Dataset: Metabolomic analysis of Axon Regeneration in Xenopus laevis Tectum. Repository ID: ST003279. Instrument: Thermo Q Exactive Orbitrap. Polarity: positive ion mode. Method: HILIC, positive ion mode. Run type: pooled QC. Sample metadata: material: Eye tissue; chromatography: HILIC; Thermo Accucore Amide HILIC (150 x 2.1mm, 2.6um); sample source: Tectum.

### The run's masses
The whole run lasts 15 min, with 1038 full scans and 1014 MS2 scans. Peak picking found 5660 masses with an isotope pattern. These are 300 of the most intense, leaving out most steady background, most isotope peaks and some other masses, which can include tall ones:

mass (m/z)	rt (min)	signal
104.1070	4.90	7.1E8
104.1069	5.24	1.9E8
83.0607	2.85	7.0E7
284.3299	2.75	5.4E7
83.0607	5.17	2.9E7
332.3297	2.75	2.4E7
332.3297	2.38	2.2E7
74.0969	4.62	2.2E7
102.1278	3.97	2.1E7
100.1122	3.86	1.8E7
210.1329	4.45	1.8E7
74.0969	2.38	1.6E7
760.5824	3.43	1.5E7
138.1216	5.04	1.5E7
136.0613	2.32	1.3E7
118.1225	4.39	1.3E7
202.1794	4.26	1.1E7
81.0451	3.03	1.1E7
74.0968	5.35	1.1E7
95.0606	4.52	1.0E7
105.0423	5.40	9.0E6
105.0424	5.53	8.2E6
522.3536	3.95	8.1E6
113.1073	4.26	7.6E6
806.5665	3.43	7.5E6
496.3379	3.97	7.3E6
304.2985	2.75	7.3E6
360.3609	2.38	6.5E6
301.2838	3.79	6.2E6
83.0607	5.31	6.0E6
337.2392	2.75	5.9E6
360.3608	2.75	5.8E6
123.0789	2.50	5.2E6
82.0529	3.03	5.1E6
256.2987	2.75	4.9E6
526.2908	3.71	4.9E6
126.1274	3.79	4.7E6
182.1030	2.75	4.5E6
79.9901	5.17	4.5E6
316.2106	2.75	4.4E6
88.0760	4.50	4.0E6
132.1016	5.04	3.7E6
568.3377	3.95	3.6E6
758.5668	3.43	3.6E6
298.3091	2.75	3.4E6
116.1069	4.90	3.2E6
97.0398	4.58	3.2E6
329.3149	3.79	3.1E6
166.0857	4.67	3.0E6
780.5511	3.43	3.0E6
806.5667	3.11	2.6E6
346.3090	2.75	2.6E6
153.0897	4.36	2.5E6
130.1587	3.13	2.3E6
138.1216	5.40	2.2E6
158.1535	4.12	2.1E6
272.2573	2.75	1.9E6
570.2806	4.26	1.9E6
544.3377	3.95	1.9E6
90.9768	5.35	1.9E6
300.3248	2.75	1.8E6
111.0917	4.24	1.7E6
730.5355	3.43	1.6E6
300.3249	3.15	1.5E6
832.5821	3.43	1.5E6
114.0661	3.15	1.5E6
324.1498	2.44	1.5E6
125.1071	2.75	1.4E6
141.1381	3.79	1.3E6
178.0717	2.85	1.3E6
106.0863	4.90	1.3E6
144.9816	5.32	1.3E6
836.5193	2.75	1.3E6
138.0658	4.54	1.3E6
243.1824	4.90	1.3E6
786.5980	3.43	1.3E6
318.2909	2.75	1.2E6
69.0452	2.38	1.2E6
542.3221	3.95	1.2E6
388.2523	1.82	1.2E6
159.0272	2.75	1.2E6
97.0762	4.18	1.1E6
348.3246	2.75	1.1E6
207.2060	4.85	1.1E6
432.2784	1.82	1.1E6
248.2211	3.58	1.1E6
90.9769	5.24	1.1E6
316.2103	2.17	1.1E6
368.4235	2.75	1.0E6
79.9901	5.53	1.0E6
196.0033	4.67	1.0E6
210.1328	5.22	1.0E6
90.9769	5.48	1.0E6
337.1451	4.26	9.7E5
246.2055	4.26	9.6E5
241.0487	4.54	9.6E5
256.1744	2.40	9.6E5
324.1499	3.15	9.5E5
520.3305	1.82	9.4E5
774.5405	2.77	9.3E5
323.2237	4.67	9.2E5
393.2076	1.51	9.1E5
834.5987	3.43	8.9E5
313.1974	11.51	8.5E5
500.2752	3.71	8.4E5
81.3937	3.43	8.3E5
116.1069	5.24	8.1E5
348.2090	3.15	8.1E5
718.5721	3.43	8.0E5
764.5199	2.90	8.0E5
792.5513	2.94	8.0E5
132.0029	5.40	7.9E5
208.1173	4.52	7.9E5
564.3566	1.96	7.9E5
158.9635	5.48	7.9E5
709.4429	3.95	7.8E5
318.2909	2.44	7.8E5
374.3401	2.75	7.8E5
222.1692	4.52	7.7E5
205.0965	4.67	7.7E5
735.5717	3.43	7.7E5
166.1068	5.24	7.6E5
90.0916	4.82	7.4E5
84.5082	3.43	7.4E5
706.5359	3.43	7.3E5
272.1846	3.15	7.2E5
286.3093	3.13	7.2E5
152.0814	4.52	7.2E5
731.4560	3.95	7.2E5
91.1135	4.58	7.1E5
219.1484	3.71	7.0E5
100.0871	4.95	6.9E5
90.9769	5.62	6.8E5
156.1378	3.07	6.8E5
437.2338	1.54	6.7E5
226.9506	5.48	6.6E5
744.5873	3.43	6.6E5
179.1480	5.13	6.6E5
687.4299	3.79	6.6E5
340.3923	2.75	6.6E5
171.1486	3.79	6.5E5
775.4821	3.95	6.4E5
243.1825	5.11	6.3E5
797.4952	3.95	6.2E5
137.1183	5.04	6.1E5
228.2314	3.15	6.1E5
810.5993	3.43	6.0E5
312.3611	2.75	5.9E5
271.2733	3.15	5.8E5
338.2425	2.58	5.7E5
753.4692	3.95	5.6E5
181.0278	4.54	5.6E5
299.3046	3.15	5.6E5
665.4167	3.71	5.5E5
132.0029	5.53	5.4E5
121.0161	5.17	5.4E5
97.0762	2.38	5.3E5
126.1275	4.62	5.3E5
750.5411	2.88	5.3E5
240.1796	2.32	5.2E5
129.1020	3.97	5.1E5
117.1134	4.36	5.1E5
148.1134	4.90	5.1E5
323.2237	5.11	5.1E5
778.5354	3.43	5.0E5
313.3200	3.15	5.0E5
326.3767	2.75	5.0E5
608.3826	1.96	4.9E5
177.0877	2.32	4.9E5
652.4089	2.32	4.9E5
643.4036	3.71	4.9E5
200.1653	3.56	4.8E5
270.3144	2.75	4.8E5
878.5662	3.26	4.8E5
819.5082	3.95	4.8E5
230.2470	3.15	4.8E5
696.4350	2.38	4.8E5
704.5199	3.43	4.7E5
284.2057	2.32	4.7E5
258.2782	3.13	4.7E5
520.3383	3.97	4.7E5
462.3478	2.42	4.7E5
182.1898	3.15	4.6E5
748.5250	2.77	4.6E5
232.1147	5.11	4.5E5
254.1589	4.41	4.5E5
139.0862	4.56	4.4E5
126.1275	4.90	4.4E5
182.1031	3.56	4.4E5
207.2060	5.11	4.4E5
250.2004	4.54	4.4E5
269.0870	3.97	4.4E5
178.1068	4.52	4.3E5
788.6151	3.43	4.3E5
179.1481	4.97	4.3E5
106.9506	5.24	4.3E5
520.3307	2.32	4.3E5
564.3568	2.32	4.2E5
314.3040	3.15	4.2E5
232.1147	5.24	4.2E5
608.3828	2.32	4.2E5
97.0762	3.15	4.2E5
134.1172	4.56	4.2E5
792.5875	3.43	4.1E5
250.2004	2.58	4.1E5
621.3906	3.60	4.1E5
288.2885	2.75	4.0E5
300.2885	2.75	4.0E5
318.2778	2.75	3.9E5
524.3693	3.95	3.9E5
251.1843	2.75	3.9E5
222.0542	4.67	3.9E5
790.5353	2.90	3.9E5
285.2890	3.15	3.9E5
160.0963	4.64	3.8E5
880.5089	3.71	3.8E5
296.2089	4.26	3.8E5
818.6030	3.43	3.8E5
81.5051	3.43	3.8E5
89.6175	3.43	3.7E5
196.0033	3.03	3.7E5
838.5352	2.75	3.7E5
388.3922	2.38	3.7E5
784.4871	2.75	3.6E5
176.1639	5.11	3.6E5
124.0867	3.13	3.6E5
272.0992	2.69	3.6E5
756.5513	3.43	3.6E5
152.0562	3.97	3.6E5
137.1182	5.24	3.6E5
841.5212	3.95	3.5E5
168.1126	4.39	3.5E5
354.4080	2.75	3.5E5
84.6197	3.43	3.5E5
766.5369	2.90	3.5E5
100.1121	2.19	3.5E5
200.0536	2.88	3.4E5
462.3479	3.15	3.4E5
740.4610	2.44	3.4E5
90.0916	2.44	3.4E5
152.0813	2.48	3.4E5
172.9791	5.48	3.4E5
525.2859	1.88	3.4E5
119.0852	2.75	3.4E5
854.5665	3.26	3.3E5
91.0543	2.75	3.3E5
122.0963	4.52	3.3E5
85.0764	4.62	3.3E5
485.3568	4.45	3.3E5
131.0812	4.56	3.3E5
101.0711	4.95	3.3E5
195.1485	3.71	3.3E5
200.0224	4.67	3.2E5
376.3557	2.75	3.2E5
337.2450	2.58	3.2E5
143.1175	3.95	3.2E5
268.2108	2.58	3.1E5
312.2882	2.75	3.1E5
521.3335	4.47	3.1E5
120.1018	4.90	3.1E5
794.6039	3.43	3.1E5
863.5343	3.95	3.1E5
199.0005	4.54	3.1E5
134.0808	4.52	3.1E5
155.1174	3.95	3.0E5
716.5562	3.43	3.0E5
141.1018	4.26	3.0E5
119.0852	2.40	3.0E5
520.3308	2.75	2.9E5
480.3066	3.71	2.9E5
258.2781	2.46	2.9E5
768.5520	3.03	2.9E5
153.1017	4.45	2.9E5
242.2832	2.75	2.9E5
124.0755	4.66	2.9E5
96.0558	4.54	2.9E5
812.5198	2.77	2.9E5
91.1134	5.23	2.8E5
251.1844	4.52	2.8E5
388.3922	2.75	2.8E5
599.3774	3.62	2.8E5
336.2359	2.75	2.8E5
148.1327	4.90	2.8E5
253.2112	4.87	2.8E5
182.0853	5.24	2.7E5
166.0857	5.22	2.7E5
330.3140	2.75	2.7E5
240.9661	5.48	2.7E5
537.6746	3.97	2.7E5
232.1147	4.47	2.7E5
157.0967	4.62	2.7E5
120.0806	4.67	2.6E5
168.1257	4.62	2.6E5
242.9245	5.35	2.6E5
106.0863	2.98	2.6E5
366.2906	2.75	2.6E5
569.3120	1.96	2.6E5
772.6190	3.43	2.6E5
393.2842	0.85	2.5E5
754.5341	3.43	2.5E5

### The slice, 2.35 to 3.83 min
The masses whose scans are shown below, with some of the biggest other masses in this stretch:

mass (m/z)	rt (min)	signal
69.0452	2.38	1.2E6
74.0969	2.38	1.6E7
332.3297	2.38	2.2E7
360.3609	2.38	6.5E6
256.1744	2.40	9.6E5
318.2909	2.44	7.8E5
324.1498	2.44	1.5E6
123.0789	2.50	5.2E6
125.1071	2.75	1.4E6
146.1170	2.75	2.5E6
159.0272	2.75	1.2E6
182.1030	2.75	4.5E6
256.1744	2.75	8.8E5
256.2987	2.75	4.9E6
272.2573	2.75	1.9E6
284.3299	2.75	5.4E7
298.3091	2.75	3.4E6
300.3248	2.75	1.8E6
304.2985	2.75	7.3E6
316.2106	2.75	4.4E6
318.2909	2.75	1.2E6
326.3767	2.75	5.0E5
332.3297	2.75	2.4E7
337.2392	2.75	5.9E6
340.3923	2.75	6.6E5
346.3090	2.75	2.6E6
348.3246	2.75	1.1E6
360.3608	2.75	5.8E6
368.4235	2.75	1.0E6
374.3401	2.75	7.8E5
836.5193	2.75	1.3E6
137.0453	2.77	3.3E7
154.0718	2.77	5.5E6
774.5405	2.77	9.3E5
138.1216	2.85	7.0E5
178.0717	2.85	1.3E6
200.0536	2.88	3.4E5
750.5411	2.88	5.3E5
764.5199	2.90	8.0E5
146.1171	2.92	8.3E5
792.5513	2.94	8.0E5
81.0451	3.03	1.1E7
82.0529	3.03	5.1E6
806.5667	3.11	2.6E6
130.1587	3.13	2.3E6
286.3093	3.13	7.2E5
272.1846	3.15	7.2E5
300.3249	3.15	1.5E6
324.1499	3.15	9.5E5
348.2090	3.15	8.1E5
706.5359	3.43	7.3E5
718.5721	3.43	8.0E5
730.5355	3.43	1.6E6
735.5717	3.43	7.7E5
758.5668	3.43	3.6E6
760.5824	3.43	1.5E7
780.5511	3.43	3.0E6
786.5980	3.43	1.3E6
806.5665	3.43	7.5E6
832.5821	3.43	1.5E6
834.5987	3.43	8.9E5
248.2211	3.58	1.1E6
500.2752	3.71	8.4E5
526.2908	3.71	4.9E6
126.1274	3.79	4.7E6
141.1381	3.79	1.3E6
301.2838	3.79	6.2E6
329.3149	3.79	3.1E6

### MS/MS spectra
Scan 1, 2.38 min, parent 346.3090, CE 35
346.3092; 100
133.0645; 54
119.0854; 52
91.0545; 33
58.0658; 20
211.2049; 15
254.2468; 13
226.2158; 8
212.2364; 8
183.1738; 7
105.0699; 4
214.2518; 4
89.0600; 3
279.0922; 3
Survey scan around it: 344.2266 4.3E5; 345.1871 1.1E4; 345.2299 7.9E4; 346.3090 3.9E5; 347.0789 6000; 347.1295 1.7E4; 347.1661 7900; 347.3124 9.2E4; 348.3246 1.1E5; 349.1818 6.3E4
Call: Ion formula C23H40NO+; adduct and structure open. (p = 0.97). Class: Benzene and substituted derivatives.
Fragment ions:
  58.0658 C3H8N+
  91.0545 C7H7+
  105.0699 C8H9+
  119.0854 C9H11+
  133.0645 C9H9O+
  183.1738 C12H23O+
  211.2049 C14H27O+
  212.2364 C14H30N+
  214.2518 C14H32N+
  226.2158 C14H28NO+
  254.2468 C16H32NO+ (C7H8 lost)
  346.3092 C23H40NO+ precursor
Candidates for C23H40NO [M]+, with the chance of each:
  CCCCCCCCCCCC(=O)CC[N+](C)(C)Cc1ccccc1 (in silico) 19%
  other 81%

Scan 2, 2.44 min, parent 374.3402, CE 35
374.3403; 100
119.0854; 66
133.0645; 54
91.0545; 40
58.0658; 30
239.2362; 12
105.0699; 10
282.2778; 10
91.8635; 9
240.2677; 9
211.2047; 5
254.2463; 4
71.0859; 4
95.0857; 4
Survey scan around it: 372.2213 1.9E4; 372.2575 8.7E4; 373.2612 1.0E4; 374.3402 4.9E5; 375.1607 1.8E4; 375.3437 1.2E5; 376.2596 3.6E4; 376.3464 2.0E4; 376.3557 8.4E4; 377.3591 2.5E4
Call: Ion formula C25H44NO+; adduct and structure open. (p = 0.91).
Fragment ions:
  58.0658 C3H8N+
  71.0859 C5H11+
  91.0545 C7H7+
  95.0857 C7H11+
  105.0699 C8H9+
  119.0854 C9H11+
  133.0645 C9H9O+
  211.2047 C14H27O+
  239.2362 C16H31O+
  240.2677 C16H34N+
  374.3403 C25H44NO+ precursor

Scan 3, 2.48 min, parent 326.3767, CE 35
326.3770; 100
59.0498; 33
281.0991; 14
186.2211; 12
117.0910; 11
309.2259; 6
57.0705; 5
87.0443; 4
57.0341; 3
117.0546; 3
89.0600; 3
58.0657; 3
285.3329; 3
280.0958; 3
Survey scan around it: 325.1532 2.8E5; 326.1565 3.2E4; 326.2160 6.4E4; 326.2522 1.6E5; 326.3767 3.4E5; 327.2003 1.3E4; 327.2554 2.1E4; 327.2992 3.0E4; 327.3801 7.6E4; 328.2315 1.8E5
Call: Ion formula probably C22H48N+.

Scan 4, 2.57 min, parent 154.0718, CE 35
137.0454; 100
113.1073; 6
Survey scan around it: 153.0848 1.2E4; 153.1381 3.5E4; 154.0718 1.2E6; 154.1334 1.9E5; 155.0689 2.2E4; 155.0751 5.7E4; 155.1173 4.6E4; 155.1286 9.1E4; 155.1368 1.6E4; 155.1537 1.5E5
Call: Ion formula C5H8N5O+; adduct and structure open. (p = 0.99).
Fragment ions:
  137.0454 C5H5N4O+ (NH3 lost)
Candidates, with the chance of each:
  2-amino-1,2,3,8-tetrahydropurin-6-one, NC1NC(=O)C2=NCN=C2N1 as [M+H]+ 13%
  Hypoxanthine, Oc1ncnc2nc[nH]c12 as [M+NH4]+ 7%
  other 80%

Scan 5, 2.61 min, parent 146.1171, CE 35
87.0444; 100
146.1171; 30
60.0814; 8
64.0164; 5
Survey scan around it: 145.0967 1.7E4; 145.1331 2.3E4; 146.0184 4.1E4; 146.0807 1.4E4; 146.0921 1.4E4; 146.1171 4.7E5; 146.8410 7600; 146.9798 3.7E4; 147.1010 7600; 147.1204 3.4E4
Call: [M]+ of C7H16NO2; best candidate, uncertain: Acetylcholine, CC(=O)OCC[N+](C)(C)C. (p = 0.52). Class: Organonitrogen compounds.
Fragment ions:
  60.0814 C3H10N+ (C4H6O2 lost)
  87.0444 C4H7O2+ (C3H9N lost)
  146.1171 C7H16NO2+ precursor
Candidates for C7H16NO2 [M]+, with the chance of each:
  Acetylcholine, CC(=O)OCC[N+](C)(C)C 52%
  Deoxycarnitine, C[N+](C)(C)CCCC(=O)O 5%
  other 43%

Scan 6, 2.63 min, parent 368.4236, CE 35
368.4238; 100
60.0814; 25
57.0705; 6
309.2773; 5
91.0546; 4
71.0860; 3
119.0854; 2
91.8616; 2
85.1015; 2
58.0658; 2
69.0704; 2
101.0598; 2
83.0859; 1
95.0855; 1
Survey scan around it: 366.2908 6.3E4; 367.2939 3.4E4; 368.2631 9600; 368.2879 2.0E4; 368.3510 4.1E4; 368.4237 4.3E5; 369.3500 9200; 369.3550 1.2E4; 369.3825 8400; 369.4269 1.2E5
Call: [M]+ of C25H54N; probably docosyl(trimethyl)azanium, CCCCCCCCCCCCCCCCCCCCCC[N+](C)(C)C or a near isomer. (p = 0.72). Class: Organonitrogen compounds.
Fragment ions:
  57.0705 C4H9+
  58.0658 C3H8N+
  60.0814 C3H10N+
  69.0704 C5H9+
  71.0860 C5H11+
  83.0859 C6H11+
  85.1015 C6H13+
  368.4238 C25H54N+ precursor

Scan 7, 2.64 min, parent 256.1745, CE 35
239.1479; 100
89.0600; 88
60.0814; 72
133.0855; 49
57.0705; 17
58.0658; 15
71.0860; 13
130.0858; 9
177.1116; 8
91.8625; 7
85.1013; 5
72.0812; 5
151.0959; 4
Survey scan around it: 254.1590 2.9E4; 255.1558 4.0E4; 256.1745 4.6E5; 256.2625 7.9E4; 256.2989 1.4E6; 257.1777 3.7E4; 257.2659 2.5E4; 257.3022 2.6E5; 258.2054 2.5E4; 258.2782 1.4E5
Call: Ion formula C10H26NO6+; adduct and structure open. (p = 1.00). Class: Organooxygen compounds.
Fragment ions:
  57.0705 C4H9+
  71.0860 C5H11+
  85.1013 C6H13+
  89.0600 C4H9O2+
  133.0855 C6H13O3+
  151.0959 C6H15O4+
  177.1116 C8H17O4+
  239.1479 C10H23O6+ (NH3 lost)

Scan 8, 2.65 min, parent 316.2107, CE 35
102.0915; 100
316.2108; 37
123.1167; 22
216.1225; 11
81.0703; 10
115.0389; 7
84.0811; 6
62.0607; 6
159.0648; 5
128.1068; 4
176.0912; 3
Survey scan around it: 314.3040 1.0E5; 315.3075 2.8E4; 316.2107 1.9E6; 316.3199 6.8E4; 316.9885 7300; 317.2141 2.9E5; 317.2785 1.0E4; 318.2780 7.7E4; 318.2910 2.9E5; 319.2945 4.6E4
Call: Likely formula C16H29NO5 ([M+H]+, ion C16H30NO5+). (p = 0.89). Class: Fatty Acyls.
Fragment ions:
  62.0607 C2H8NO+
  81.0703 C6H9+
  84.0811 C5H10N+
  102.0915 C5H12NO+
  115.0389 C5H7O3+
  123.1167 C9H15+
  128.1068 C7H14NO+
  159.0648 C7H11O4+
  216.1225 C10H18NO4+
  316.2108 C16H30NO5+ precursor
Candidates for C16H29NO5 [M+H]+, with the chance of each:
  COC(=O)CCC(=O)OCCN1C(C)(C)CC(O)CC1(C)C 11%
  CC1(C)CC(OC(=O)CCCC(=O)O)CC(C)(C)N1CCO (in silico) 3%
  COC(=O)CCC(=O)OC1CC(C)(C)N(CCO)C(C)(C)C1 (in silico) 3%
  other 83%

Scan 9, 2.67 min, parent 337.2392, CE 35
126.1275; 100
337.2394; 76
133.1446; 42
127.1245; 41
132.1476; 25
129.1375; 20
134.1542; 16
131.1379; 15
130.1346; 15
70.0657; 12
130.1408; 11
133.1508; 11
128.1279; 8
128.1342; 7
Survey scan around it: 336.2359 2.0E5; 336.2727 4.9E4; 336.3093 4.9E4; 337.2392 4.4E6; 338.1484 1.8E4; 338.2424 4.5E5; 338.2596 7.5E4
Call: Low-mass fragments fit 133.1446 C5H17N4+, 126.1275 C8H16N+. No confident formula. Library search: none.

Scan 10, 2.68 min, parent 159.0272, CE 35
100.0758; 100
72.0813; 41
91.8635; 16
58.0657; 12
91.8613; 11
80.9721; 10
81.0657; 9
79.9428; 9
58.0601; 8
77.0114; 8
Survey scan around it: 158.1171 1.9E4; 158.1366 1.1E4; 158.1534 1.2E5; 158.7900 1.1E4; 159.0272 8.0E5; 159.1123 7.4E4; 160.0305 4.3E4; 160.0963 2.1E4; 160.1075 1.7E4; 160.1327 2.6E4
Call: Comes out with scan 4, and together they fit one molecule, C5H4N4O, as [M+NH4]+ there and [M+Na]+ here. So this ion is probably C5H4N4NaO+.

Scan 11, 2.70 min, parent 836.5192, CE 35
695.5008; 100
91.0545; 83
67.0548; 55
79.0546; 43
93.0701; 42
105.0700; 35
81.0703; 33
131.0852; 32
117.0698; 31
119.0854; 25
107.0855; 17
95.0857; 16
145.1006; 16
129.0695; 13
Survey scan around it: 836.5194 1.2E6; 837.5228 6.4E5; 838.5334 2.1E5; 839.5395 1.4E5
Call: phosphatidylethanolamine; PE 44:12; C49H74NO8P; [M+H]+.
Fragment ions:
  67.0548 C5H7+
  79.0546 C6H7+
  81.0703 C6H9+
  91.0545 C7H7+
  93.0701 C7H9+
  95.0857 C7H11+
  105.0700 C8H9+
  107.0855 C8H11+
  117.0698 C9H9+
  119.0854 C9H11+
  129.0695 C10H9+
  131.0852 C10H11+
  145.1006 C11H13+

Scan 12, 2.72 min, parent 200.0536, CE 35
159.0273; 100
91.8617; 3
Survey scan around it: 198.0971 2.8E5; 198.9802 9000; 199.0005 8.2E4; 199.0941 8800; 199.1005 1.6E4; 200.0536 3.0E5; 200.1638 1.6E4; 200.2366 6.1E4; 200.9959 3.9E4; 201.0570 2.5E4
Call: Likely formula C7H7N5O ([M+Na]+, ion C7H7N5NaO+). (p = 0.92). Class: Imidazopyrimidines. Another ion of the same compound would help confirm this.
Fragment ions:
  159.0273 C5H4N4NaO+ (C2H3N lost)

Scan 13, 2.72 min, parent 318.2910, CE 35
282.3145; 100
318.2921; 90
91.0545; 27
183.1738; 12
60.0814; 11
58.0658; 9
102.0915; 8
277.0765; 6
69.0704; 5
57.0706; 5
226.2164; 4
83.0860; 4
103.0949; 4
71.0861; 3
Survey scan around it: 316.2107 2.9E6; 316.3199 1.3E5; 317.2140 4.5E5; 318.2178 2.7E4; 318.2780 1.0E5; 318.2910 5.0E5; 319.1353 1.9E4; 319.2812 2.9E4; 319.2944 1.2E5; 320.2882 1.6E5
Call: Precursor loses HCl to 282.3145. Low-mass fragments fit 102.0915 C5H12NO+, 91.0545 C7H7+. Tentative formulas, best first: C19H41ClN+ 0.30. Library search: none.

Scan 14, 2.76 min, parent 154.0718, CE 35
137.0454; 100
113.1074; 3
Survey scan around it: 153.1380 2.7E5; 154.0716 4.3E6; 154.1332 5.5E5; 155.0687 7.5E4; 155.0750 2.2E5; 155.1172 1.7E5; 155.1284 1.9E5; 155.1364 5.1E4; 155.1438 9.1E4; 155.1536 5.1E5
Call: Ion formula C5H8N5O+; adduct and structure open. (p = 0.99).
Fragment ions:
  137.0454 C5H5N4O+ (NH3 lost)
Candidates, with the chance of each:
  2-amino-1,2,3,8-tetrahydropurin-6-one, NC1NC(=O)C2=NCN=C2N1 as [M+H]+ 13%
  Hypoxanthine, Oc1ncnc2nc[nH]c12 as [M+NH4]+ 7%
  other 80%

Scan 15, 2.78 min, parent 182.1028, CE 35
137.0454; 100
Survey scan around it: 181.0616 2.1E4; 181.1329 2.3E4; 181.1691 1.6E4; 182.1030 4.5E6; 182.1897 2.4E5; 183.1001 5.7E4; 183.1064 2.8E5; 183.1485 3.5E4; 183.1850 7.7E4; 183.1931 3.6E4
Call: Ion formula probably C7H12N5O+. A better scan would help confirm this. (p = 0.82).
Fragment ions:
  137.0454 C5H5N4O+ (C2H7N lost)

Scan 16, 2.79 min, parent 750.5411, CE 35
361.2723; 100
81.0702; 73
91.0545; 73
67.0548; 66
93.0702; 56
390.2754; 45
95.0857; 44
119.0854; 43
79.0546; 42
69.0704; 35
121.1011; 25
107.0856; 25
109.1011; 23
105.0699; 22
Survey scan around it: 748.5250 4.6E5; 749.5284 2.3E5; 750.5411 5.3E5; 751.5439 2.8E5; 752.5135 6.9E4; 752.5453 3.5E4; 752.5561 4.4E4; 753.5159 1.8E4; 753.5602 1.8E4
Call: Ion formula C43H77NO7P+; adduct and structure open. (p = 0.96). Class: Glycerophospholipids.
Fragment ions:
  67.0548 C5H7+
  69.0704 C5H9+
  79.0546 C6H7+
  81.0702 C6H9+
  91.0545 C7H7+
  93.0702 C7H9+
  95.0857 C7H11+
  105.0699 C8H9+
  107.0856 C8H11+
  109.1011 C8H13+
  119.0854 C9H11+
  121.1011 C9H13+
  390.2754 C20H41NO4P+

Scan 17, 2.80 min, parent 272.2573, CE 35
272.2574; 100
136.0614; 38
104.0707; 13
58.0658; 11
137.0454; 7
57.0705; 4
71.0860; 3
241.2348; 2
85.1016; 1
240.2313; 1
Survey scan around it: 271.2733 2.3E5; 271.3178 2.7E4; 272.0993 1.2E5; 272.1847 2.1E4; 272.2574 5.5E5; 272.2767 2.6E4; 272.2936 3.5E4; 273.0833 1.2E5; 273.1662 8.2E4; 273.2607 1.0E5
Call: Ion formula C16H34NO2+; adduct and structure open.

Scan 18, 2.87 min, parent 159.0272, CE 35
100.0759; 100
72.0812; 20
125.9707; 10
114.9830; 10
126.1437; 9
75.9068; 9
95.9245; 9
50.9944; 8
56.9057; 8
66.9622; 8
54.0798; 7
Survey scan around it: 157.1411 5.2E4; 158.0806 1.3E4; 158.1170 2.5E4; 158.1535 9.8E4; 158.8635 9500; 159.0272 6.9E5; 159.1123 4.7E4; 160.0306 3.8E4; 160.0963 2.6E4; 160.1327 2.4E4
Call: This mass peaks at the same time as that of scan 4, and together they fit one molecule, C5H4N4O, as [M+NH4]+ there and [M+Na]+ here. The ion is then C5H4N4NaO+.

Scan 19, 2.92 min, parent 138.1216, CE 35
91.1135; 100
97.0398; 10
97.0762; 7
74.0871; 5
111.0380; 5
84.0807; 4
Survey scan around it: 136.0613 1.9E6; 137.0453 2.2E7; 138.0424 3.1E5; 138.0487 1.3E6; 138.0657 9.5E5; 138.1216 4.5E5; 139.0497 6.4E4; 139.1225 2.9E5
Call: No confident formula. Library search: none. The spectrum may be mixed.

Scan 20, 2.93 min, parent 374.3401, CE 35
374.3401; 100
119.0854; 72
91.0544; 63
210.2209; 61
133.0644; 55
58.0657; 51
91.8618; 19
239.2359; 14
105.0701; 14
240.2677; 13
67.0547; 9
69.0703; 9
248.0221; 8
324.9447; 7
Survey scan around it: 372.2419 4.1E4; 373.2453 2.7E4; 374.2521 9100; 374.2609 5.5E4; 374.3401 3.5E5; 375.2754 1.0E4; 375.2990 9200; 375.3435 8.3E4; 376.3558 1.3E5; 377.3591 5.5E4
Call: Ion formula probably C25H44NO+. This spectrum alone may not be enough to confirm it. (p = 0.76).
Fragment ions:
  58.0657 C3H8N+
  67.0547 C5H7+
  69.0703 C5H9+
  91.0544 C7H7+
  105.0701 C8H9+
  119.0854 C9H11+
  133.0644 C9H9O+
  210.2209 C14H28N+
  239.2359 C16H31O+
  240.2677 C16H34N+
  374.3401 C25H44NO+ precursor

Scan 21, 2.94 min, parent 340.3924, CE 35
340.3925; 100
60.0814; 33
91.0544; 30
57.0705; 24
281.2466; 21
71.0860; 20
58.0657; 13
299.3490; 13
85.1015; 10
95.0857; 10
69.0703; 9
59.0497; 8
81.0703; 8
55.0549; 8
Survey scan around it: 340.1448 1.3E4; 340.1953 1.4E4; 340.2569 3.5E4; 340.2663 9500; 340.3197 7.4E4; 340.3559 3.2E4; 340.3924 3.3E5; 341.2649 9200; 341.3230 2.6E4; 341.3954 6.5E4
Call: Low-mass fragments fit 95.0857 C7H11+, 91.0544 C7H7+, 85.1015 C6H13+. No confident formula. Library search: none.

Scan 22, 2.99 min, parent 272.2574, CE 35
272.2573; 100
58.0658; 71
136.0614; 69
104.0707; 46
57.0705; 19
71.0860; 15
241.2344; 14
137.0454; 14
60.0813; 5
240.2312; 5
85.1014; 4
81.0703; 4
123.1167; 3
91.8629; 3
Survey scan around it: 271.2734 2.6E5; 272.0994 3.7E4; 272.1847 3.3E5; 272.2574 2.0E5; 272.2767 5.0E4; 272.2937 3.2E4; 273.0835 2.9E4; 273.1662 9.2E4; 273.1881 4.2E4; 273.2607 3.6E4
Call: [M+H]+ of C16H33NO2; a weak lead is 2-(Dodecyldimethylammonio)acetate, CCCCCCCCCCCC[N+](C)(C)CC(=O)[O-] or something close to it. (p = 0.63) The spectrum may be mixed.
Fragment ions:
  57.0705 C4H9+
  58.0658 C3H8N+
  60.0813 C3H10N+
  71.0860 C5H11+
  81.0703 C6H9+
  85.1014 C6H13+
  104.0707 C4H10NO2+
  123.1167 C9H15+
  240.2312 C15H30NO+ (CH4O lost)
  272.2573 C16H34NO2+ precursor

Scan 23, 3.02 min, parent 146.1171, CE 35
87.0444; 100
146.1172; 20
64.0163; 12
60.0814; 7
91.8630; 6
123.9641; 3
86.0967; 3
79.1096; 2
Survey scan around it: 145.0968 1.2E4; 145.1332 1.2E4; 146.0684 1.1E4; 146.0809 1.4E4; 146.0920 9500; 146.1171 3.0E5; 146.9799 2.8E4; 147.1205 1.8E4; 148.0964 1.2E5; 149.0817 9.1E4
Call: [M]+ of C7H16NO2; best candidate, uncertain: Acetylcholine, CC(=O)OCC[N+](C)(C)C. (p = 0.51). Class: Organonitrogen compounds.
Fragment ions:
  60.0814 C3H10N+ (C4H6O2 lost)
  87.0444 C4H7O2+ (C3H9N lost)
  146.1172 C7H16NO2+ precursor
Candidates for C7H16NO2 [M]+, with the chance of each:
  Acetylcholine, CC(=O)OCC[N+](C)(C)C 51%
  Deoxycarnitine, C[N+](C)(C)CCCC(=O)O 5%
  other 44%

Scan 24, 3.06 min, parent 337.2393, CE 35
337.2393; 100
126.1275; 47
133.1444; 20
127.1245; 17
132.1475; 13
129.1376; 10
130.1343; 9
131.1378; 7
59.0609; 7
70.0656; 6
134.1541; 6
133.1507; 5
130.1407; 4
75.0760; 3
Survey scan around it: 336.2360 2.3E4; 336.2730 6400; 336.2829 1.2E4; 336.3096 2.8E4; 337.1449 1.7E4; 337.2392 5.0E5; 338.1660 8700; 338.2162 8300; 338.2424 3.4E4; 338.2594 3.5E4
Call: Low-mass fragments fit 133.1444 C5H17N4+, 126.1275 C8H16N+. No confident formula. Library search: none.

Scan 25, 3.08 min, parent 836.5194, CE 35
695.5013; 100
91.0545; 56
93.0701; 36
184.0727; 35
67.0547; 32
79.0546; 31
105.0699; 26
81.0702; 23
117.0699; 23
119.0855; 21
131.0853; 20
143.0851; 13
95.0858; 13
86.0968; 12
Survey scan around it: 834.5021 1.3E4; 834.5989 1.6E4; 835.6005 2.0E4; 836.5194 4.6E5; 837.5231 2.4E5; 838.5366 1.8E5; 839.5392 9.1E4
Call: Ion formula C49H75NO8P+; adduct and structure open. (p = 1.00). Class: Glycerophospholipids.
Fragment ions:
  67.0547 C5H7+
  79.0546 C6H7+
  81.0702 C6H9+
  86.0968 C5H12N+
  91.0545 C7H7+
  93.0701 C7H9+
  95.0858 C7H11+
  105.0699 C8H9+
  117.0699 C9H9+
  119.0855 C9H11+
  131.0853 C10H11+
  143.0851 C11H11+
  184.0727 C5H15NO4P+

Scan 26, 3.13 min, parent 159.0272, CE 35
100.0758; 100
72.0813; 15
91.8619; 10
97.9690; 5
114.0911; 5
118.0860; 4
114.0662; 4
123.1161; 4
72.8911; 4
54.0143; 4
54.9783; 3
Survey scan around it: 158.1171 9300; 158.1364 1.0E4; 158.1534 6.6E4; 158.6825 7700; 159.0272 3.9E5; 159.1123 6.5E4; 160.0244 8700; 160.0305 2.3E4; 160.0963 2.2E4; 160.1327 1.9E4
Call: This mass peaks at the same time as that of scan 4, and the two masses fit one molecule, C5H4N4O, as [M+NH4]+ there and [M+Na]+ here. So this ion is probably C5H4N4NaO+.

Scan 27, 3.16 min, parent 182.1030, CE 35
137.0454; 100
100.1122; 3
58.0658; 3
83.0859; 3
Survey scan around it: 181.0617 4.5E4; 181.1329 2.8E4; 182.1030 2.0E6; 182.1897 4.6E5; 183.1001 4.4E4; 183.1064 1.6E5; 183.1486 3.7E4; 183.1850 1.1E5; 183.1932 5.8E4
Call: Precursor loses C2H7N to 137.0454. Low-mass fragments fit 137.0454 C5H5N4O+. No confident formula. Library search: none.

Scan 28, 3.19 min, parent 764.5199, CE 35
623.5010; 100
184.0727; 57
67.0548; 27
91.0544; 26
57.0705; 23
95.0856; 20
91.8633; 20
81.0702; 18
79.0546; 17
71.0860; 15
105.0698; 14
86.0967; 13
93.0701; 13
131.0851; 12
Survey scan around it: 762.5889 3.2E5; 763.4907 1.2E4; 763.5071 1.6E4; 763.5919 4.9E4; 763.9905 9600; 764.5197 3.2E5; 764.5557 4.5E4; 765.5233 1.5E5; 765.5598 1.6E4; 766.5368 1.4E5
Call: Ion formula probably C43H75NO8P+. (p = 0.76). Class: Glycerophospholipids.
Fragment ions:
  57.0705 C4H9+
  67.0548 C5H7+
  71.0860 C5H11+
  79.0546 C6H7+
  81.0702 C6H9+
  86.0967 C5H12N+
  91.0544 C7H7+
  93.0701 C7H9+
  95.0856 C7H11+
  105.0698 C8H9+
  131.0851 C10H11+
  184.0727 C5H15NO4P+

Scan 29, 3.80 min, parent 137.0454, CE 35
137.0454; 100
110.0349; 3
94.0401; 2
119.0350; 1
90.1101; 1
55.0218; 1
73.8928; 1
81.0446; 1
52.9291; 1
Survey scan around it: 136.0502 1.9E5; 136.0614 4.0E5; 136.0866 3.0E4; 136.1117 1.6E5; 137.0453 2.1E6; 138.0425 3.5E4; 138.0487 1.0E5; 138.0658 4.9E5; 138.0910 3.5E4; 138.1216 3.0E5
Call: This mass peaks at the same time as that of scan 4, and together they fit one molecule, C5H4N4O, as [M+NH4]+ there and [M+H]+ here. So this ion is probably C5H5N4O+.
Fragment ions:
  81.0446 C4H5N2+ (CN2O lost)
  94.0401 C4H4N3+ (HNCO lost)
  110.0349 C4H4N3O+ (HCN lost)
  119.0350 C5H3N4+ (H2O lost)
  137.0454 C5H5N4O+ precursor
Candidates for C5H4N4O [M+H]+, with the chance of each:
  Hypoxanthine, Oc1ncnc2nc[nH]c12 33%
  Allopurinol, Oc1ncnc2n[nH]cc12 9%
  3-hydroxyimidazo[4,5-b]pyrazine, On1cnc2nccnc21 8%
  other 50%

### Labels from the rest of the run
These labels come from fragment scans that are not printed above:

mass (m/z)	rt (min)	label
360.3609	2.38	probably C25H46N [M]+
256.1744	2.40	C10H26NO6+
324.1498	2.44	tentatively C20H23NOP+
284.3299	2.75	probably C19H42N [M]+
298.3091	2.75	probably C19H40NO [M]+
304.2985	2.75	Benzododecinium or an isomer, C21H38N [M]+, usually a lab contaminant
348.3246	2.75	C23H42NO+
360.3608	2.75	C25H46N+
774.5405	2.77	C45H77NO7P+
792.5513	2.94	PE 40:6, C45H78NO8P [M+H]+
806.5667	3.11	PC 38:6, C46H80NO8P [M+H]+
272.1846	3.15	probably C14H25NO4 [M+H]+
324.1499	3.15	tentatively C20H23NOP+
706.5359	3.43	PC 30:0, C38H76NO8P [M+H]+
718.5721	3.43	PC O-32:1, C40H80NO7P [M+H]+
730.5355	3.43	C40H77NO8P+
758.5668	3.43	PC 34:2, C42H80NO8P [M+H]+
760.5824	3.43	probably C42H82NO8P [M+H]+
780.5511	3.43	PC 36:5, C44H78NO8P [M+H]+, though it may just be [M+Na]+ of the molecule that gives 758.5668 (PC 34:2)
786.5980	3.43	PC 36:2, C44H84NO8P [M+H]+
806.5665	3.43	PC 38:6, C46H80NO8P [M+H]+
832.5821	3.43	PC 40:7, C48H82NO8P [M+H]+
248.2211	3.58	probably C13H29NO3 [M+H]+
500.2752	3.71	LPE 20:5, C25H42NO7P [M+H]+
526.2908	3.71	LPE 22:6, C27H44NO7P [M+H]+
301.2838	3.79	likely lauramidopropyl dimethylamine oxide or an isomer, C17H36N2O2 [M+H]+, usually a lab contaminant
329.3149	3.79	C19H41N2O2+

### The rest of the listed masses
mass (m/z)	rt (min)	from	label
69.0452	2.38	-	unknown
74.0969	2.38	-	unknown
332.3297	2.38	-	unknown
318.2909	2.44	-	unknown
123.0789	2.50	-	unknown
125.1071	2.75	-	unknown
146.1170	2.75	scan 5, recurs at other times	tentatively Acetylcholine, C7H16NO2 [M]+ (perhaps background, or a peak's tail)
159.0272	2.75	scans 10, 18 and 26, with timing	probably [M+Na]+ of the molecule that gives 137.0453 (C5H4N4O)
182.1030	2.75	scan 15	tentatively C7H12N5O+
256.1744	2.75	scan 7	C10H26NO6+
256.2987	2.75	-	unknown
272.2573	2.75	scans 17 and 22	tentatively 2-(Dodecyldimethylammonio)acetate or an isomer, C16H33NO2 [M+H]+ (the spectrum may be mixed), usually a lab contaminant
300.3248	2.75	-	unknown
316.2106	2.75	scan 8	probably C16H29NO5 [M+H]+
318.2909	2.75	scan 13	unknown
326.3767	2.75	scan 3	tentatively C22H48N+
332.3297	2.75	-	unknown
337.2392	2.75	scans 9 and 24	unknown
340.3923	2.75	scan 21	unknown
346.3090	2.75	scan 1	C23H40NO+
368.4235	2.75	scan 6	likely docosyl(trimethyl)azanium or an isomer, C25H54N [M]+, usually a lab contaminant
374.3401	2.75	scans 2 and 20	C25H44NO+
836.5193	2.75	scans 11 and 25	PE 44:12, C49H74NO8P [M+H]+
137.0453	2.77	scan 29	probably C5H4N4O [M+H]+
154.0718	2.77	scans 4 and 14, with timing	probably [M+NH4]+ of the molecule that gives 137.0453 (C5H4N4O)
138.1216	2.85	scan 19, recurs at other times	unknown (perhaps background, or a peak's tail)
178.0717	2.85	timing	probably [M+H]+ of the molecule that gives 200.0536 (C7H7N5O)
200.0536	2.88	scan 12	probably C7H7N5O [M+Na]+
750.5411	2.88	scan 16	C43H77NO7P+
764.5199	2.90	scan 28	tentatively C43H75NO8P+
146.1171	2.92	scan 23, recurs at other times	tentatively Acetylcholine, C7H16NO2 [M]+ (perhaps background, or a peak's tail)
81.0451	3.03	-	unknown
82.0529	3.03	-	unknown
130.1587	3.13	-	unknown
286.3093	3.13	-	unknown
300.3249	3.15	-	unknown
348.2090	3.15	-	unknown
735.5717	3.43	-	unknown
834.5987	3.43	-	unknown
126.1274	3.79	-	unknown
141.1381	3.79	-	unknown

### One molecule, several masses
- At 2.77 min, 3 masses probably come from one molecule, C5H4N4O: 137.0453 [M+H]+, 159.0272 [M+Na]+ and 154.0718 [M+NH4]+.
- At 2.88 min, 2 masses probably come from one molecule, C7H7N5O: 200.0536 [M+Na]+ and 178.0717 [M+H]+.